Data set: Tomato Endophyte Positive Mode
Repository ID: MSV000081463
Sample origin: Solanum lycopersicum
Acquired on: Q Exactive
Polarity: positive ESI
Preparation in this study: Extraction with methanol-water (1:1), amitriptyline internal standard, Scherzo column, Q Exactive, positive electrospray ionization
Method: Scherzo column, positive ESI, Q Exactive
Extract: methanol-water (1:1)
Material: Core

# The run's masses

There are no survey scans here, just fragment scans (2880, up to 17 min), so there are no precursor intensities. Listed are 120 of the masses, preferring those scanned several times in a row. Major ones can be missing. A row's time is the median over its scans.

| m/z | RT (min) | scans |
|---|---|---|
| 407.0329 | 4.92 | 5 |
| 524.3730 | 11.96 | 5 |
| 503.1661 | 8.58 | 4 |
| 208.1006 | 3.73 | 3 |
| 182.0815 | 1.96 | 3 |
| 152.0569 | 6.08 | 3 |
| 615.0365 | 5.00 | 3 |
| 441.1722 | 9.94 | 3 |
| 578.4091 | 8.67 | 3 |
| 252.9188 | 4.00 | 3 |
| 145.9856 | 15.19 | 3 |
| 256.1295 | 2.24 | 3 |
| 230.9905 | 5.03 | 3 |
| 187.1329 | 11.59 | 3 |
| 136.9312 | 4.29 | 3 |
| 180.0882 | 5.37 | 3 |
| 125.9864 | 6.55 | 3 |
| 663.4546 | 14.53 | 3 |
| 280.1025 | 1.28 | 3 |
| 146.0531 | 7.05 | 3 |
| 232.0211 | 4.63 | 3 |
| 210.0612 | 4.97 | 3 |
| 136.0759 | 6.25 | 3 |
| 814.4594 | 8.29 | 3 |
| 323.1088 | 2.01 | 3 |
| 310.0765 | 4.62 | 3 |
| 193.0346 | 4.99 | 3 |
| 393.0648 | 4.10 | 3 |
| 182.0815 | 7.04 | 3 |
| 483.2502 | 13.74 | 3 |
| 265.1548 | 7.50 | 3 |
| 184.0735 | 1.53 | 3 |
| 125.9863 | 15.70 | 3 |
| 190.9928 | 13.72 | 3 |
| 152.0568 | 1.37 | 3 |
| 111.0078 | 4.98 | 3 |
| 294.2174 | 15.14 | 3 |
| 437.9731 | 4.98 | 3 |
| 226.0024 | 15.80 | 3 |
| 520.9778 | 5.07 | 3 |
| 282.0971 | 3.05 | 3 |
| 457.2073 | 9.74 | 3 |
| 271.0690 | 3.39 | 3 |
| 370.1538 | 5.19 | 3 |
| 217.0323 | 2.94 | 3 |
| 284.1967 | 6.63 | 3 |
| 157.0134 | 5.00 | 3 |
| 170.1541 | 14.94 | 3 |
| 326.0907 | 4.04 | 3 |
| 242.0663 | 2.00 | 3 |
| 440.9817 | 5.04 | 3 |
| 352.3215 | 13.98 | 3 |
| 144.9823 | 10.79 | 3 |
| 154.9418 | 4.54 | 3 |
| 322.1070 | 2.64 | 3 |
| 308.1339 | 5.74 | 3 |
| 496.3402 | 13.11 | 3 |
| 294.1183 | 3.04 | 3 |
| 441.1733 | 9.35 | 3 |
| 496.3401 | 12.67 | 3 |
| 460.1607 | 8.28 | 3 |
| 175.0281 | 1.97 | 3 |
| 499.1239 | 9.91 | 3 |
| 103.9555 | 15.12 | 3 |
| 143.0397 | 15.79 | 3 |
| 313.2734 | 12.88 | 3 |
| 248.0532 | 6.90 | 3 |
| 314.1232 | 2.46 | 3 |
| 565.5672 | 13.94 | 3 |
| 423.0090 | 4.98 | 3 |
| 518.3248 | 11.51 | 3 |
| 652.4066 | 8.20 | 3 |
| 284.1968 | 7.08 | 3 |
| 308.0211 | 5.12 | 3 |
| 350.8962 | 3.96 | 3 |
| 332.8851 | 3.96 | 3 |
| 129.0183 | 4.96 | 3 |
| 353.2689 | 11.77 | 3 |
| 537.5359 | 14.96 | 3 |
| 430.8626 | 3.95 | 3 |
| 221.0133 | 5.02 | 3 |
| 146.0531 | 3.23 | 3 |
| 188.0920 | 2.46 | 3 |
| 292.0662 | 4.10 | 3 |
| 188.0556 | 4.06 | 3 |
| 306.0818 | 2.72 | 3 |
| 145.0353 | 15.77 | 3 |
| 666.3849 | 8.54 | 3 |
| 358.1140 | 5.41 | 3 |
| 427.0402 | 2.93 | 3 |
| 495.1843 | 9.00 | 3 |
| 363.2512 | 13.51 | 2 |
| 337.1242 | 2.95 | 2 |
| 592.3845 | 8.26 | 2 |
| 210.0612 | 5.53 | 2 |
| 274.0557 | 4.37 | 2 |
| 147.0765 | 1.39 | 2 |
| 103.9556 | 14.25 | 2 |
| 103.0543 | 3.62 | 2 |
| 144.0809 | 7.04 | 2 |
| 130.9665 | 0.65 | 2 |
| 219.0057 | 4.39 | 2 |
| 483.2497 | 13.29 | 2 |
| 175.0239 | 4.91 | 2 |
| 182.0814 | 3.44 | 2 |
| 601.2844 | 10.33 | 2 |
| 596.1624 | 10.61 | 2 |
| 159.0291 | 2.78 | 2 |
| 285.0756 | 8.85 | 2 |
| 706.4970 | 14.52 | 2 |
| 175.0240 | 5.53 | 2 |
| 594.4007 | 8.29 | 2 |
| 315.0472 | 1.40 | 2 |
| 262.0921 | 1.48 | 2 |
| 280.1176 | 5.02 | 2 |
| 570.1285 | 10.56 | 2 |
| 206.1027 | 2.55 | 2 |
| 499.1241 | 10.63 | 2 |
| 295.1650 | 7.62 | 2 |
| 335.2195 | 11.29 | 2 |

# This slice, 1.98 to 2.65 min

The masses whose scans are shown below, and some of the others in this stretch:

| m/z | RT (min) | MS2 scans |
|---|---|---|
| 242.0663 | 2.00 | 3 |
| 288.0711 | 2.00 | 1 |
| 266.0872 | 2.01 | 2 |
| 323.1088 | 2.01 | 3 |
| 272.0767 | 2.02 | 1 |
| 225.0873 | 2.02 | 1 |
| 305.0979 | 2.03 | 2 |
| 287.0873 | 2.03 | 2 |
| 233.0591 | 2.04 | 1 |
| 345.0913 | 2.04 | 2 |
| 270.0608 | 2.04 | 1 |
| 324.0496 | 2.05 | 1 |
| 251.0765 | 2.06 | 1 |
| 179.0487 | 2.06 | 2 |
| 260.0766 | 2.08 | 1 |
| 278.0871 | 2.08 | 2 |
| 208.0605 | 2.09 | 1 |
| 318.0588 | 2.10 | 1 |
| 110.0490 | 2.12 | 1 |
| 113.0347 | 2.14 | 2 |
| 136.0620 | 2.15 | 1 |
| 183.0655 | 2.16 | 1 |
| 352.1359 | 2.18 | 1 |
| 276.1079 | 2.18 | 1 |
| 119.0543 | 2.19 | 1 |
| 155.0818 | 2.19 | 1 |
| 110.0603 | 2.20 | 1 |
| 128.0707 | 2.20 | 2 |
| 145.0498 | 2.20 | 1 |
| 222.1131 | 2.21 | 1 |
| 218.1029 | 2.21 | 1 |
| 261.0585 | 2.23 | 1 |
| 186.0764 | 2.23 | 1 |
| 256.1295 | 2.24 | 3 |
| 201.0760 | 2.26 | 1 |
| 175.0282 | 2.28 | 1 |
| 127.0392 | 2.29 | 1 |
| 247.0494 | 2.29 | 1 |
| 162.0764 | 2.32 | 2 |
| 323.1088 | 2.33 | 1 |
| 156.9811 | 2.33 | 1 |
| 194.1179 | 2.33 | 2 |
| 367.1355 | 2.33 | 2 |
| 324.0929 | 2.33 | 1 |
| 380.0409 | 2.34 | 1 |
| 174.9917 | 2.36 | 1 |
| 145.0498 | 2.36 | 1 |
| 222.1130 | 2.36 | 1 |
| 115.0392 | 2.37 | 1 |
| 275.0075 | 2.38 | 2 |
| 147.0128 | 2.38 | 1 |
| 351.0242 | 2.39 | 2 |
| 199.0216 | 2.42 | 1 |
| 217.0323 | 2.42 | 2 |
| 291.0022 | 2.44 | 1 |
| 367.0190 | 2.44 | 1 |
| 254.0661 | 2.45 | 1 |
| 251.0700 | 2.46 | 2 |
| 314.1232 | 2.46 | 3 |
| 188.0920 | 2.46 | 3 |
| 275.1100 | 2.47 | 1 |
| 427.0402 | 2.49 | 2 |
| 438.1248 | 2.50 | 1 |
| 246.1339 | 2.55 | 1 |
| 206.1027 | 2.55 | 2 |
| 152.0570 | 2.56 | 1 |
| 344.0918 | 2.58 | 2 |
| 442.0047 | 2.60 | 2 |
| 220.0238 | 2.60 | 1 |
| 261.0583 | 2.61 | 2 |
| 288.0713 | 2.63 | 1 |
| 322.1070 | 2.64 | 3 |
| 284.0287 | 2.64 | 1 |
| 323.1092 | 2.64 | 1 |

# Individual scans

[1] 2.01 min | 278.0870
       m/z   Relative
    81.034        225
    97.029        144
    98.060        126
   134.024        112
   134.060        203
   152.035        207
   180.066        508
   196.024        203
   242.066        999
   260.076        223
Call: Composition C10H16NO8+; not identified further. (p = 0.96).
Peak formulas, by exact mass:
  m/z 81.034 C5H5O+ (C5H11NO7 lost)
  m/z 97.029 C5H5O2+ (C5H11NO6 lost)
  m/z 98.060 C5H8NO+ (C5H8O7 lost)
  m/z 134.024 C7H4NO2+
  m/z 134.060 C8H8NO+
  m/z 152.035 C7H6NO3+
  m/z 180.066 C9H10NO3+
  m/z 196.024 C8H6NO5+
  m/z 242.066 C10H12NO6+ (2 H2O lost)
  m/z 260.076 C10H14NO7+ (H2O lost)

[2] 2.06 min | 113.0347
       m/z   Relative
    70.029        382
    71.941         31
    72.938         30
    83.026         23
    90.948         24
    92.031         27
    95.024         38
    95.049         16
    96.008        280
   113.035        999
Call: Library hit: Uracil; C4H4N2O2; [M+H]+; O=c1cc[nH]c(=O)[nH]1. (Diazines).
Peak formulas, by exact mass:
  m/z 70.029 C3H4NO+ (HNCO lost)
  m/z 95.024 C4H3N2O+ (H2O lost)
  m/z 96.008 C4H2NO2+ (NH3 lost)
  m/z 113.035 C4H5N2O2+ precursor

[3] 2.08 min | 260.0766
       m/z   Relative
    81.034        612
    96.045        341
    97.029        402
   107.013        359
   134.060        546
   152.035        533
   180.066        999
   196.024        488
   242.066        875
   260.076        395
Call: Composition C10H14NO7+; not identified further. (p = 0.99).
Peak formulas, by exact mass:
  m/z 81.034 C5H5O+ (C5H9NO6 lost)
  m/z 96.045 C5H6NO+ (C5H8O6 lost)
  m/z 97.029 C5H5O2+ (C5H9NO5 lost)
  m/z 134.060 C8H8NO+ (C2H6O6 lost)
  m/z 152.035 C7H6NO3+ (C3H8O4 lost)
  m/z 180.066 C9H10NO3+ (CH4O4 lost)
  m/z 196.024 C8H6NO5+
  m/z 242.066 C10H12NO6+ (H2O lost)
  m/z 260.076 C10H14NO7+ precursor

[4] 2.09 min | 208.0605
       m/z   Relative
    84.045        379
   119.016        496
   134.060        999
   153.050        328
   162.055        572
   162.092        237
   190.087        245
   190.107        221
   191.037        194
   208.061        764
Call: Composition C10H10NO4+; not identified further. (p = 1.00).
Peak formulas, by exact mass:
  m/z 84.045 C4H6NO+ (C6H4O3 lost)
  m/z 134.060 C8H8NO+ (C2H2O3 lost)
  m/z 162.055 C9H8NO2+ (CH2O2 lost)
  m/z 208.061 C10H10NO4+ precursor

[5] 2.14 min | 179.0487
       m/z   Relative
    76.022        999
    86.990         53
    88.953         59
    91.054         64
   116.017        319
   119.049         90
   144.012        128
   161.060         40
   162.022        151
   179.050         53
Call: Formula C5H10N2O3S, ion [M+H]+. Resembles Cys-gly (NC(CS)C(O)=NCC(=O)O) but not peak for peak; possibly an isomer. Belongs to Organic acids and derivatives > Carboxylic acids and derivatives.
Peak formulas, by exact mass:
  m/z 76.022 C2H6NS+ (C3H5NO3 lost)
  m/z 86.990 C3H3OS+ (C2H8N2O2 lost)
  m/z 116.017 C4H6NOS+ (CH5NO2 lost)
  m/z 144.012 C5H6NO2S+ (H2O + NH3 lost)
  m/z 162.022 C5H8NO3S+ (NH3 lost)
  m/z 179.050 C5H11N2O3S+ precursor

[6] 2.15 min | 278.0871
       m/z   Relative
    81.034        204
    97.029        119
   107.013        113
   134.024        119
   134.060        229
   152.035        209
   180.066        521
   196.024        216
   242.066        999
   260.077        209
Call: Composition C10H16NO8+; not identified further. (p = 0.96).
Peak formulas, by exact mass:
  m/z 81.034 C5H5O+ (C5H11NO7 lost)
  m/z 97.029 C5H5O2+ (C5H11NO6 lost)
  m/z 134.024 C7H4NO2+
  m/z 134.060 C8H8NO+
  m/z 152.035 C7H6NO3+
  m/z 180.066 C9H10NO3+
  m/z 196.024 C8H6NO5+
  m/z 242.066 C10H12NO6+ (2 H2O lost)
  m/z 260.077 C10H14NO7+ (H2O lost)

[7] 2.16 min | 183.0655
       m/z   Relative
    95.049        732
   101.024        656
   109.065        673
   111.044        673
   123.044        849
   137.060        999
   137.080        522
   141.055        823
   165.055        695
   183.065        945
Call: Composition C9H11O4+; not identified further. (p = 0.99).
Peak formulas, by exact mass:
  m/z 95.049 C6H7O+ (C3H4O3 lost)
  m/z 101.024 C4H5O3+ (C5H6O lost)
  m/z 109.065 C7H9O+ (C2H2O3 lost)
  m/z 111.044 C6H7O2+ (C3H4O2 lost)
  m/z 123.044 C7H7O2+ (C2H4O2 lost)
  m/z 137.060 C8H9O2+ (CH2O2 lost)
  m/z 141.055 C7H9O3+ (C2H2O lost)
  m/z 165.055 C9H9O3+ (H2O lost)
  m/z 183.065 C9H11O4+ precursor

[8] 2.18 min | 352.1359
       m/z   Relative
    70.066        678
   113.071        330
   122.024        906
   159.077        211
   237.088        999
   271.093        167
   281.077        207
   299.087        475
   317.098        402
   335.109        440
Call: Reads as metal adduct ion. (p = 0.52)

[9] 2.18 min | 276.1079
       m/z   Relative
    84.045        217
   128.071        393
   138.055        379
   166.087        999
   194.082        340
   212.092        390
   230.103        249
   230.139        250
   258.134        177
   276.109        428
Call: Composition C11H18NO7+; not identified further. (p = 0.96). Class: Carboxylic acids and derivatives.
Peak formulas, by exact mass:
  m/z 84.045 C4H6NO+ (C7H12O6 lost)
  m/z 128.071 C6H10NO2+ (C5H8O5 lost)
  m/z 138.055 C7H8NO2+ (C4H10O5 lost)
  m/z 166.087 C9H12NO2+ (C2H6O5 lost)
  m/z 194.082 C10H12NO3+
  m/z 212.092 C10H14NO4+ (CH2O2 + H2O lost)
  m/z 230.103 C10H16NO5+ (CH2O2 lost)
  m/z 276.109 C11H18NO7+ precursor

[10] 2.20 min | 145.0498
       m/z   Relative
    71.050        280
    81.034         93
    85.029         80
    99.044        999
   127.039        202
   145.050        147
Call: Composition C6H9O4+; not identified further. (p = 1.00).
Peak formulas, by exact mass:
  m/z 71.050 C4H7O+ (C2H2O3 lost)
  m/z 81.034 C5H5O+ (CH2O2 + H2O lost)
  m/z 85.029 C4H5O2+ (C2H4O2 lost)
  m/z 99.044 C5H7O2+ (CH2O2 lost)
  m/z 127.039 C6H7O3+ (H2O lost)
  m/z 145.050 C6H9O4+ precursor

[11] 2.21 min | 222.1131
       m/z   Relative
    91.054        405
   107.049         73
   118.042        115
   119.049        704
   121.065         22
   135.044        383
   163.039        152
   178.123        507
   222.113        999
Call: Composition C12H16NO3+; not identified further. (p = 1.00).
Peak formulas, by exact mass:
  m/z 91.054 C7H7+ (C5H9NO3 lost)
  m/z 107.049 C7H7O+ (C5H9NO2 lost)
  m/z 118.042 C8H6O+•
  m/z 119.049 C8H7O+ (C4H9NO2 lost)
  m/z 135.044 C8H7O2+ (C4H9NO lost)
  m/z 163.039 C9H7O3+ (C3H9N lost)
  m/z 178.123 C11H16NO+ (CO2 lost)
  m/z 222.113 C12H16NO3+ precursor

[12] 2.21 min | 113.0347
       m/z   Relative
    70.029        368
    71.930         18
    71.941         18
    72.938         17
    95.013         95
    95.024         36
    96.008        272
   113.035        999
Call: C4H4N2O2, seen as [M+H]+. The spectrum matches Uracil, O=c1cc[nH]c(=O)[nH]1 (MSI level 2). Compound class: Diazines.
Peak formulas, by exact mass:
  m/z 70.029 C3H4NO+ (HNCO lost)
  m/z 95.024 C4H3N2O+ (H2O lost)
  m/z 96.008 C4H2NO2+ (NH3 lost)
  m/z 113.035 C4H5N2O2+ precursor

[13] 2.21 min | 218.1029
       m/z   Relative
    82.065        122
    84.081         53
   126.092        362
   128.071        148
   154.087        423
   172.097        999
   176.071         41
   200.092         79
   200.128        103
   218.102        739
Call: Level 3: related to the [M+H]+ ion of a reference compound, CC(NC(C(=O)O)C(C)O)C(=O)O, with +C2H2 (+26.0157 Da). 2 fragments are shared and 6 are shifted. That gives C9H15NO5 ([M+H]+). Suggests C2H2 more (two carbons and a double bond). The formula is firmer than the structure.
Peak formulas, by exact mass:
  m/z 82.065 C5H8N+ (C4H8O5 lost)
  m/z 84.081 C5H10N+ (C4H6O5 lost)
  m/z 126.092 C7H12NO+ (C2H4O4 lost)
  m/z 128.071 C6H10NO2+ (C3H6O3 lost)
  m/z 154.087 C8H12NO2+ (CH2O2 + H2O lost)
  m/z 172.097 C8H14NO3+ (CH2O2 lost)
  m/z 200.092 C9H14NO4+ (H2O lost)
  m/z 218.102 C9H16NO5+ precursor

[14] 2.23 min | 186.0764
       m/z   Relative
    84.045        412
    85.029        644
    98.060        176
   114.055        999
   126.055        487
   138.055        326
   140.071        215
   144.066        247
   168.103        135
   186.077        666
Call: Composition C8H12NO4+; not identified further. (p = 1.00).
Peak formulas, by exact mass:
  m/z 84.045 C4H6NO+ (C4H6O3 lost)
  m/z 85.029 C4H5O2+ (C4H7NO2 lost)
  m/z 98.060 C5H8NO+ (C3H4O3 lost)
  m/z 114.055 C5H8NO2+ (C3H4O2 lost)
  m/z 126.055 C6H8NO2+ (C2H4O2 lost)
  m/z 138.055 C7H8NO2+ (CH4O2 lost)
  m/z 140.071 C7H10NO2+ (CH2O2 lost)
  m/z 144.066 C6H10NO3+ (C2H2O lost)
  m/z 186.077 C8H12NO4+ precursor

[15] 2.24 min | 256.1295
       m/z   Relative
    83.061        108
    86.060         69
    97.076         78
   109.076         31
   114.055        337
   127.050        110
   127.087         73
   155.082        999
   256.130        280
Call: Composition C11H18N3O4+; not identified further. (p = 0.96). Class: Carboxylic acids and derivatives.
Peak formulas, by exact mass:
  m/z 83.061 C4H7N2+ (C7H11NO4 lost)
  m/z 86.060 C4H8NO+ (C7H10N2O3 lost)
  m/z 97.076 C5H9N2+ (C6H9NO4 lost)
  m/z 114.055 C5H8NO2+ (C6H10N2O2 lost)
  m/z 127.050 C5H7N2O2+ (C6H11NO2 lost)
  m/z 127.087 C6H11N2O+ (C5H7NO3 lost)
  m/z 155.082 C7H11N2O2+ (C4H7NO2 lost)
  m/z 256.130 C11H18N3O4+ precursor

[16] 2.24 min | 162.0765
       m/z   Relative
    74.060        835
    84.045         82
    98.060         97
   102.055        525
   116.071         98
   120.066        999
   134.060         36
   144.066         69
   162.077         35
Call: Ion C6H12NO4+, likely [M+H]+ of C6H11NO4; structure open. (p = 0.98). Class: Carboxylic acids and derivatives.
Peak formulas, by exact mass:
  m/z 74.060 C3H8NO+ (C3H4O3 lost)
  m/z 84.045 C4H6NO+ (C2H6O3 lost)
  m/z 98.060 C5H8NO+ (CH2O2 + H2O lost)
  m/z 102.055 C4H8NO2+ (C2H4O2 lost)
  m/z 116.071 C5H10NO2+ (CH2O2 lost)
  m/z 120.066 C4H10NO3+ (C2H2O lost)
  m/z 144.066 C6H10NO3+ (H2O lost)
  m/z 162.077 C6H12NO4+ precursor
Possible structures for C6H11NO4 [M+H]+ (probability):
  N-acetyl-threonine, CC(=O)NC(C(=O)O)C(C)O: 35%
  none of these: 65%

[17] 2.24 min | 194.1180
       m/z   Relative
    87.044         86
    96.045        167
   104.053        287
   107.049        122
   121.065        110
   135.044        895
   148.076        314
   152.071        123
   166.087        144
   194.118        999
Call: Ion C11H16NO2+, likely [M+H]+ of C11H15NO2; structure open. (p = 0.81).
Peak formulas, by exact mass:
  m/z 87.044 C4H7O2+ (C7H9N lost)
  m/z 96.045 C5H6NO+ (C6H10O lost)
  m/z 107.049 C7H7O+ (C4H9NO lost)
  m/z 121.065 C8H9O+ (C3H7NO lost)
  m/z 135.044 C8H7O2+ (C3H9N lost)
  m/z 148.076 C9H10NO+ (C2H6O lost)
  m/z 152.071 C8H10NO2+ (C3H6 lost)
  m/z 166.087 C9H12NO2+ (C2H4 lost)
  m/z 194.118 C11H16NO2+ precursor
Possible structures (probability):
  isoproterenol, CC(C)NCC(O)c1ccc(O)c(O)c1 as [M+H-H2O]+: 5%
  2-phenyl-2-(propylamino)acetic acid, CCCNC(C(=O)O)c1ccccc1 as [M+H]+: 5%
  2-phenyl-2-(propan-2-ylamino)acetic acid, CC(C)NC(C(=O)O)c1ccccc1 as [M+H]+: 3%
  none of these: 87%

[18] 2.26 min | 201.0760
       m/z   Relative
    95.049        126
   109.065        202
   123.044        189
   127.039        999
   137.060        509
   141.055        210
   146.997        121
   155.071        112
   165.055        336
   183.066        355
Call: Composition C9H13O5+; not identified further. (p = 0.99).
Peak formulas, by exact mass:
  m/z 95.049 C6H7O+ (C3H6O4 lost)
  m/z 109.065 C7H9O+ (C2H4O4 lost)
  m/z 123.044 C7H7O2+ (C2H6O3 lost)
  m/z 127.039 C6H7O3+ (C3H6O2 lost)
  m/z 137.060 C8H9O2+ (CH2O2 + H2O lost)
  m/z 141.055 C7H9O3+ (C2H4O2 lost)
  m/z 155.071 C8H11O3+ (CH2O2 lost)
  m/z 165.055 C9H9O3+ (2 H2O lost)
  m/z 183.066 C9H11O4+ (H2O lost)

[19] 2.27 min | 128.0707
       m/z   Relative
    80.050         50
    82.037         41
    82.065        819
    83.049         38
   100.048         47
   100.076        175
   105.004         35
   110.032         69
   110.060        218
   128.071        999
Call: Composition C6H10NO2+; not identified further. (p = 1.00).
Peak formulas, by exact mass:
  m/z 80.050 C5H6N+ (CH4O2 lost)
  m/z 82.065 C5H8N+ (CH2O2 lost)
  m/z 83.049 C5H7O+ (CH3NO lost)
  m/z 100.076 C5H10NO+ (CO lost)
  m/z 110.060 C6H8NO+ (H2O lost)
  m/z 128.071 C6H10NO2+ precursor

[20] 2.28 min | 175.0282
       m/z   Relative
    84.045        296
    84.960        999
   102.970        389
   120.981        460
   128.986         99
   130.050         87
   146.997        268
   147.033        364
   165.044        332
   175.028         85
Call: Likely calcium adduct ion: CaC5H11O4+. (p = 0.74)

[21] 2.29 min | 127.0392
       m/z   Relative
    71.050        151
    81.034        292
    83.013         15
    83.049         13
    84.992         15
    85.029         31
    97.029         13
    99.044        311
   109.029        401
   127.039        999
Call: Composition C6H7O3+; not identified further. (p = 1.00).
Peak formulas, by exact mass:
  m/z 71.050 C4H7O+ (C2O2 lost)
  m/z 81.034 C5H5O+ (CH2O2 lost)
  m/z 85.029 C4H5O2+ (C2H2O lost)
  m/z 99.044 C5H7O2+ (CO lost)
  m/z 109.029 C6H5O2+ (H2O lost)
  m/z 127.039 C6H7O3+ precursor

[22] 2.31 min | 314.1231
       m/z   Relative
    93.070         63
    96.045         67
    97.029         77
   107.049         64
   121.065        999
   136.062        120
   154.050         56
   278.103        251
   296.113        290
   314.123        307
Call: Ion C14H20NO7+, likely [M+H]+ of C14H19NO7; structure open. (p = 0.82).
Peak formulas, by exact mass:
  m/z 93.070 C7H9+
  m/z 96.045 C5H6NO+
  m/z 97.029 C5H5O2+
  m/z 107.049 C7H7O+
  m/z 121.065 C8H9O+ (C6H11NO6 lost)
  m/z 154.050 C7H8NO3+ (C7H12O4 lost)
  m/z 278.103 C14H16NO5+ (2 H2O lost)
  m/z 296.113 C14H18NO6+ (H2O lost)
  m/z 314.123 C14H20NO7+ precursor

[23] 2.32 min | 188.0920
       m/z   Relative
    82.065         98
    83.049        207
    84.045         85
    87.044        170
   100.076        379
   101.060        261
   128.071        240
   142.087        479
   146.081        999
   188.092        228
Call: Ion C8H14NO4+, likely [M+H]+ of C8H13NO4; structure open. (p = 0.78).
Peak formulas, by exact mass:
  m/z 82.065 C5H8N+ (C3H6O4 lost)
  m/z 83.049 C5H7O+ (C3H7NO3 lost)
  m/z 84.045 C4H6NO+ (C4H8O3 lost)
  m/z 87.044 C4H7O2+ (C4H7NO2 lost)
  m/z 100.076 C5H10NO+ (C3H4O3 lost)
  m/z 101.060 C5H9O2+ (C3H5NO2 lost)
  m/z 128.071 C6H10NO2+ (C2H4O2 lost)
  m/z 142.087 C7H12NO2+ (CH2O2 lost)
  m/z 146.081 C6H12NO3+ (C2H2O lost)
  m/z 188.092 C8H14NO4+ precursor

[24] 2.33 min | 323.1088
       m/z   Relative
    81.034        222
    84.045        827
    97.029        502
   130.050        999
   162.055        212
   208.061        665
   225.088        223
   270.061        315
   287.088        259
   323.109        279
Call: Ion C11H19N2O9+, likely [M+H]+ of C11H18N2O9; structure open. (p = 0.95). Class: Carboxylic acids and derivatives.
Peak formulas, by exact mass:
  m/z 81.034 C5H5O+
  m/z 84.045 C4H6NO+
  m/z 97.029 C5H5O2+
  m/z 130.050 C5H8NO3+ (C6H11NO6 lost)
  m/z 162.055 C9H8NO2+
  m/z 208.061 C10H10NO4+
  m/z 225.088 C10H13N2O4+
  m/z 270.061 C11H12NO7+ (2 H2O + NH3 lost)
  m/z 287.088 C11H15N2O7+ (2 H2O lost)
  m/z 323.109 C11H19N2O9+ precursor

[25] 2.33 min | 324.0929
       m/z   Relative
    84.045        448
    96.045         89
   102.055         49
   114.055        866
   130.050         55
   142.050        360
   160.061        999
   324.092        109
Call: Tentative composition C11H18NO10+. (p = 0.59). Class: Carboxylic acids and derivatives.
Peak formulas, by exact mass:
  m/z 84.045 C4H6NO+
  m/z 96.045 C5H6NO+
  m/z 102.055 C4H8NO2+
  m/z 114.055 C5H8NO2+
  m/z 130.050 C5H8NO3+ (C6H10O7 lost)
  m/z 142.050 C6H8NO3+ (C5H10O7 lost)
  m/z 160.061 C6H10NO4+ (C5H8O6 lost)
  m/z 324.092 C11H18NO10+ precursor

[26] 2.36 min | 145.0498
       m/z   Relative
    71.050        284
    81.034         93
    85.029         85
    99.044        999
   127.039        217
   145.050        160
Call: Composition C6H9O4+; not identified further. (p = 1.00).
Peak formulas, by exact mass:
  m/z 71.050 C4H7O+ (C2H2O3 lost)
  m/z 81.034 C5H5O+ (CH2O2 + H2O lost)
  m/z 85.029 C4H5O2+ (C2H4O2 lost)
  m/z 99.044 C5H7O2+ (CH2O2 lost)
  m/z 127.039 C6H7O3+ (H2O lost)
  m/z 145.050 C6H9O4+ precursor

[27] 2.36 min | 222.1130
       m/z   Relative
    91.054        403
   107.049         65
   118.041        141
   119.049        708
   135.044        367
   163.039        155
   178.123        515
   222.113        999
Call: Composition C12H16NO3+; not identified further. (p = 1.00).
Peak formulas, by exact mass:
  m/z 91.054 C7H7+ (C5H9NO3 lost)
  m/z 107.049 C7H7O+ (C5H9NO2 lost)
  m/z 118.041 C8H6O+•
  m/z 119.049 C8H7O+ (C4H9NO2 lost)
  m/z 135.044 C8H7O2+ (C4H9NO lost)
  m/z 163.039 C9H7O3+ (C3H9N lost)
  m/z 178.123 C11H16NO+ (CO2 lost)
  m/z 222.113 C12H16NO3+ precursor

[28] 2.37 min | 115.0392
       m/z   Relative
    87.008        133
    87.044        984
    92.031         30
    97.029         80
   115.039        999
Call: Composition C5H7O3+; not identified further. (p = 1.00).
Peak formulas, by exact mass:
  m/z 87.008 C3H3O3+ (C2H4 lost)
  m/z 87.044 C4H7O2+ (CO lost)
  m/z 97.029 C5H5O2+ (H2O lost)
  m/z 115.039 C5H7O3+ precursor

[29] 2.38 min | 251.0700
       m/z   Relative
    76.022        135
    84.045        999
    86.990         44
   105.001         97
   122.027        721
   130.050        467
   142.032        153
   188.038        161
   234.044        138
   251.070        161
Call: Neutral formula C8H14N2O5S ([M+H]+); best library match gamma-Glutamylcysteine, SMILES NC(CCC(=O)NC(CS)C(=O)O)C(=O)O. Compound class: Carboxylic acids and derivatives.
Peak formulas, by exact mass:
  m/z 76.022 C2H6NS+ (C6H9NO5 lost)
  m/z 84.045 C4H6NO+ (C4H9NO4S lost)
  m/z 86.990 C3H3OS+ (C5H12N2O4 lost)
  m/z 105.001 C3H5O2S+ (C5H10N2O3 lost)
  m/z 122.027 C3H8NO2S+ (C5H7NO3 lost)
  m/z 130.050 C5H8NO3+ (piece *C(=O)CCC(N)C(=O)O)
  m/z 142.032 C6H8NOS+ (C2H7NO4 lost)
  m/z 188.038 C7H10NO3S+ (CH5NO2 lost)
  m/z 234.044 C8H12NO5S+ (NH3 lost)
  m/z 251.070 C8H15N2O5S+ precursor

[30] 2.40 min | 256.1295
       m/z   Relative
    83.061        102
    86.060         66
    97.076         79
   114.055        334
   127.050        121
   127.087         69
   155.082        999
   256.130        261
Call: Composition C11H18N3O4+; not identified further. (p = 0.96). Class: Carboxylic acids and derivatives.
Peak formulas, by exact mass:
  m/z 83.061 C4H7N2+ (C7H11NO4 lost)
  m/z 86.060 C4H8NO+ (C7H10N2O3 lost)
  m/z 97.076 C5H9N2+ (C6H9NO4 lost)
  m/z 114.055 C5H8NO2+ (C6H10N2O2 lost)
  m/z 127.050 C5H7N2O2+ (C6H11NO2 lost)
  m/z 127.087 C6H11N2O+ (C5H7NO3 lost)
  m/z 155.082 C7H11N2O2+ (C4H7NO2 lost)
  m/z 256.130 C11H18N3O4+ precursor

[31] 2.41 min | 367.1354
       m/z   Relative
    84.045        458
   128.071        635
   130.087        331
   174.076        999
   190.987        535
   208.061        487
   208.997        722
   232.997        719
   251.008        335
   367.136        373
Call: Ion C13H23N2O10+, likely [M+H]+ of C13H22N2O10; structure open. (p = 0.84).
Peak formulas, by exact mass:
  m/z 84.045 C4H6NO+
  m/z 128.071 C6H10NO2+
  m/z 130.087 C6H12NO2+
  m/z 174.076 C7H12NO4+ (C6H11NO6 lost)
  m/z 208.061 C10H10NO4+
  m/z 367.136 C13H23N2O10+ precursor

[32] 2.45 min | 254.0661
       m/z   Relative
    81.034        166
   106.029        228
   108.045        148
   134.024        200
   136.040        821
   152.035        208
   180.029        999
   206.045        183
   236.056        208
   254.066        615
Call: Composition C11H12NO6+; not identified further. (p = 0.99).
Peak formulas, by exact mass:
  m/z 81.034 C5H5O+ (C6H7NO5 lost)
  m/z 106.029 C6H4NO+ (C5H8O5 lost)
  m/z 108.045 C6H6NO+ (C5H6O5 lost)
  m/z 134.024 C7H4NO2+ (C4H8O4 lost)
  m/z 136.040 C7H6NO2+ (C4H6O4 lost)
  m/z 152.035 C7H6NO3+ (C4H6O3 lost)
  m/z 180.029 C8H6NO4+ (C3H6O2 lost)
  m/z 206.045 C10H8NO4+ (CH4O2 lost)
  m/z 236.056 C11H10NO5+ (H2O lost)
  m/z 254.066 C11H12NO6+ precursor

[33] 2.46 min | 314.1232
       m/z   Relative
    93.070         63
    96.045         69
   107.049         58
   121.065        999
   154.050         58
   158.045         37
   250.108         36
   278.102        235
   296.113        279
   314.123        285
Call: Ion C14H20NO7+, likely [M+H]+ of C14H19NO7; structure open. (p = 0.82).
Peak formulas, by exact mass:
  m/z 93.070 C7H9+
  m/z 96.045 C5H6NO+
  m/z 107.049 C7H7O+
  m/z 121.065 C8H9O+ (C6H11NO6 lost)
  m/z 154.050 C7H8NO3+ (C7H12O4 lost)
  m/z 278.102 C14H16NO5+ (2 H2O lost)
  m/z 296.113 C14H18NO6+ (H2O lost)
  m/z 314.123 C14H20NO7+ precursor

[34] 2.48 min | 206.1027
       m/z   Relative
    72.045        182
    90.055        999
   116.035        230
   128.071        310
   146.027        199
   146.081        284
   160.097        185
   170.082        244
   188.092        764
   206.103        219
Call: Ion C8H16NO5+, likely [M+H]+ of C8H15NO5; structure open. (p = 0.99).
Peak formulas, by exact mass:
  m/z 72.045 C3H6NO+ (C5H10O4 lost)
  m/z 90.055 C3H8NO2+ (C5H8O3 lost)
  m/z 116.035 C4H6NO3+ (C4H10O2 lost)
  m/z 128.071 C6H10NO2+ (C2H6O3 lost)
  m/z 146.081 C6H12NO3+ (C2H4O2 lost)
  m/z 160.097 C7H14NO3+ (CH2O2 lost)
  m/z 170.082 C8H12NO3+ (2 H2O lost)
  m/z 188.092 C8H14NO4+ (H2O lost)
  m/z 206.103 C8H16NO5+ precursor
Possible structures for C8H15NO5 [M+H]+ (probability):
  3-[(2,3-dihydroxy-3-methylbutanoyl)amino]propanoic acid, CC(C)(O)C(O)C(=O)NCCC(=O)O: 31%
  3-[(2,4-dihydroxy-3-methylbutanoyl)amino]propanoic acid, CC(CO)C(O)C(=O)NCCC(=O)O: 4%
  none of these: 65%

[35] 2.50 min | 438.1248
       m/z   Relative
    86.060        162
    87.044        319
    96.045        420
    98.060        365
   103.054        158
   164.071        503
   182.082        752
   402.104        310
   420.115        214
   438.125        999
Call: The ion is best explained as C16H24NO13+.
Peak formulas, by exact mass:
  m/z 86.060 C4H8NO+
  m/z 87.044 C4H7O2+
  m/z 96.045 C5H6NO+
  m/z 98.060 C5H8NO+
  m/z 103.054 C8H7+
  m/z 164.071 C9H10NO2+
  m/z 182.082 C9H12NO3+
  m/z 402.104 C16H20NO11+ (2 H2O lost)
  m/z 420.115 C16H22NO12+ (H2O lost)
  m/z 438.125 C16H24NO13+ precursor

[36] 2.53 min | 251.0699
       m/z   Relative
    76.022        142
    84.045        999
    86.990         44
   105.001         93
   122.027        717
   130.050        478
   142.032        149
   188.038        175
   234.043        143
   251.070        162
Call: Putatively gamma-Glutamylcysteine (C8H14N2O5S, [M+H]+): NC(CCC(=O)NC(CS)C(=O)O)C(=O)O. Compound class: Carboxylic acids and derivatives.
Peak formulas, by exact mass:
  m/z 76.022 C2H6NS+ (C6H9NO5 lost)
  m/z 84.045 C4H6NO+ (C4H9NO4S lost)
  m/z 86.990 C3H3OS+ (C5H12N2O4 lost)
  m/z 105.001 C3H5O2S+ (C5H10N2O3 lost)
  m/z 122.027 C3H8NO2S+ (C5H7NO3 lost)
  m/z 130.050 C5H8NO3+ (piece *C(=O)CCC(N)C(=O)O)
  m/z 142.032 C6H8NOS+ (C2H7NO4 lost)
  m/z 188.038 C7H10NO3S+ (CH5NO2 lost)
  m/z 234.043 C8H12NO5S+ (NH3 lost)
  m/z 251.070 C8H15N2O5S+ precursor

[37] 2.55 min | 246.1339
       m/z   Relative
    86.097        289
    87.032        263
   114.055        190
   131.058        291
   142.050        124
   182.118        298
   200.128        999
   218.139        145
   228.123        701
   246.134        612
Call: Composition C11H20NO5+; not identified further. (p = 1.00). Class: Carboxylic acids and derivatives.
Peak formulas, by exact mass:
  m/z 86.097 C5H12N+ (C6H8O5 lost)
  m/z 114.055 C5H8NO2+ (C6H12O3 lost)
  m/z 142.050 C6H8NO3+ (C5H12O2 lost)
  m/z 182.118 C10H16NO2+ (CH2O2 + H2O lost)
  m/z 200.128 C10H18NO3+ (CH2O2 lost)
  m/z 218.139 C10H20NO4+ (CO lost)
  m/z 228.123 C11H18NO4+ (H2O lost)
  m/z 246.134 C11H20NO5+ precursor

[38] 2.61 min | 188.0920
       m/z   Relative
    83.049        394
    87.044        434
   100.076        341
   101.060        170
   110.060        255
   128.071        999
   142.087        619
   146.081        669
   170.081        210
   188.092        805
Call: Composition C8H14NO4+; not identified further. (p = 0.99).
Peak formulas, by exact mass:
  m/z 83.049 C5H7O+ (C3H7NO3 lost)
  m/z 87.044 C4H7O2+ (C4H7NO2 lost)
  m/z 100.076 C5H10NO+ (C3H4O3 lost)
  m/z 101.060 C5H9O2+ (C3H5NO2 lost)
  m/z 110.060 C6H8NO+ (C2H6O3 lost)
  m/z 128.071 C6H10NO2+ (C2H4O2 lost)
  m/z 142.087 C7H12NO2+ (CH2O2 lost)
  m/z 146.081 C6H12NO3+ (C2H2O lost)
  m/z 170.081 C8H12NO3+ (H2O lost)
  m/z 188.092 C8H14NO4+ precursor

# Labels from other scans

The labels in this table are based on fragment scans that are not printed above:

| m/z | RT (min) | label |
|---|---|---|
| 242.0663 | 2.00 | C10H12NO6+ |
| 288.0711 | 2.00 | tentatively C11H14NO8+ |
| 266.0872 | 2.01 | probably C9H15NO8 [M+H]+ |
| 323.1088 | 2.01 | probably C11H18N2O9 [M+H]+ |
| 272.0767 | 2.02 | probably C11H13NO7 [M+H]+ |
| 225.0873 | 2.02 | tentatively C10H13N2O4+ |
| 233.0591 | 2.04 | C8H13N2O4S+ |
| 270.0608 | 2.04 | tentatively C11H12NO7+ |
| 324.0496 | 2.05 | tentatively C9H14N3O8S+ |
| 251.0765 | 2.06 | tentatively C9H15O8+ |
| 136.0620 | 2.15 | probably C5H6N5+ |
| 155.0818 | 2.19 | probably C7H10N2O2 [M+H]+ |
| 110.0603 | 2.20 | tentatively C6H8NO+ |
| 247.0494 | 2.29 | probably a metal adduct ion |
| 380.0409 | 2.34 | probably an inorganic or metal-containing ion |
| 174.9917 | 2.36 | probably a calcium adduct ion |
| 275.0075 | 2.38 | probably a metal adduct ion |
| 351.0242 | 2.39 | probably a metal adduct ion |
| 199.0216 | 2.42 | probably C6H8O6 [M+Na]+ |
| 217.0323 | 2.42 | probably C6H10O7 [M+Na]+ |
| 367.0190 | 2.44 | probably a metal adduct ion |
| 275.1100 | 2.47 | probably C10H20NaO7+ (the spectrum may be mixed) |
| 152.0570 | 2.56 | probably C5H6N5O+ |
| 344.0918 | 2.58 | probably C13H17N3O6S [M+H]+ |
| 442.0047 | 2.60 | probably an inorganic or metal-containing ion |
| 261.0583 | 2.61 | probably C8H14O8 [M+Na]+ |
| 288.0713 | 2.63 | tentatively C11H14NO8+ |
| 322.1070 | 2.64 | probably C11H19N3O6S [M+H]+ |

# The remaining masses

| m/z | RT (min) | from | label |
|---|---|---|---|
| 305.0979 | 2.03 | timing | probably [M+H-H2O]+ of the molecule that gives 323.1088 (C11H18N2O9) |
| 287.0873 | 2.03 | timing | probably [M+H-2H2O]+ of the molecule that gives 323.1088 (C11H18N2O9) |
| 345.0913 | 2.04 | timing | probably [M+Na]+ of the molecule that gives 323.1088 (C11H18N2O9) |
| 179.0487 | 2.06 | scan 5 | tentatively Cys-gly or an isomer, C5H10N2O3S [M+H]+ |
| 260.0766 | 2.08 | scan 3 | C10H14NO7+ |
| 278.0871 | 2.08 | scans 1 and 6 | C10H16NO8+ |
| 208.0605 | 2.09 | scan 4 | C10H10NO4+ |
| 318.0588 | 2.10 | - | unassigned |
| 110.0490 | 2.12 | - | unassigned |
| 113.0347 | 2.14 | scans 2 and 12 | putatively Uracil, C4H4N2O2 [M+H]+ |
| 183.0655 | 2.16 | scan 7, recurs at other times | C9H11O4+ (perhaps background, or a peak's tail) |
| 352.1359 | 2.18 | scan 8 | probably a metal adduct ion |
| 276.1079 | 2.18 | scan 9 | C11H18NO7+ |
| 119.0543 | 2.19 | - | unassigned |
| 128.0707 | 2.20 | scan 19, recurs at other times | C6H10NO2+ (perhaps background, or a peak's tail) |
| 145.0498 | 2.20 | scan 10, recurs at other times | C6H9O4+ (perhaps background, or a peak's tail) |
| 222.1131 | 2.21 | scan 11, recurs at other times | C12H16NO3+ (perhaps background, or a peak's tail) |
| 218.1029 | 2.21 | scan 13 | probably C9H15NO5 [M+H]+ |
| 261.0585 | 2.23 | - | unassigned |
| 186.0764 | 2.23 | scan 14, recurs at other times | C8H12NO4+ (perhaps background, or a peak's tail) |
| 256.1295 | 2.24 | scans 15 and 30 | C11H18N3O4+ |
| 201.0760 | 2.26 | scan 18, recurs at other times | C9H13O5+ (perhaps background, or a peak's tail) |
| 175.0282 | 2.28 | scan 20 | probably a calcium adduct ion |
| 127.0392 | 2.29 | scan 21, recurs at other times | C6H7O3+ (perhaps background, or a peak's tail) |
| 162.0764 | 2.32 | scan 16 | probably C6H11NO4 [M+H]+ |
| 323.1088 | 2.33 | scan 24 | probably C11H18N2O9 [M+H]+ |
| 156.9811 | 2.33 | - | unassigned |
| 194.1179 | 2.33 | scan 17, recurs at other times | probably C11H15NO2 [M+H]+ (perhaps background, or a peak's tail) |
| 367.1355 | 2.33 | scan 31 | probably C13H22N2O10 [M+H]+ |
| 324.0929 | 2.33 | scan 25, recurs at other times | tentatively C11H18NO10+ (perhaps background, or a peak's tail) |
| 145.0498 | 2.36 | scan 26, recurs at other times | C6H9O4+ (perhaps background, or a peak's tail) |
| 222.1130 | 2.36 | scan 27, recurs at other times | C12H16NO3+ (perhaps background, or a peak's tail) |
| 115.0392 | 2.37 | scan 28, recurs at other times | C5H7O3+ (perhaps background, or a peak's tail) |
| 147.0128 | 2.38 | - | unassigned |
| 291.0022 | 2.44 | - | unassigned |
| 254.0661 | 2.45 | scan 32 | C11H12NO6+ |
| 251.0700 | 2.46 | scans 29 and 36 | putatively gamma-Glutamylcysteine, C8H14N2O5S [M+H]+ |
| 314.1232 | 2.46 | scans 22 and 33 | probably C14H19NO7 [M+H]+ |
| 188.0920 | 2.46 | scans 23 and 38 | probably C8H13NO4 [M+H]+ |
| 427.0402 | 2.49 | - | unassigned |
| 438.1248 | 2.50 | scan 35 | C16H24NO13+ |
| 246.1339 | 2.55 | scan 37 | C11H20NO5+ |
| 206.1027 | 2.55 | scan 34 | probably C8H15NO5 [M+H]+ |
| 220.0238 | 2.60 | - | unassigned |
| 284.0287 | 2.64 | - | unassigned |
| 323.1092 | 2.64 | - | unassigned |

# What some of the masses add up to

- At 2.01 min, 4 masses probably come from one molecule, C11H18N2O9: 323.1088 [M+H]+, 345.0913 [M+Na]+, 305.0979 [M+H-H2O]+ and 287.0873 [M+H-2H2O]+.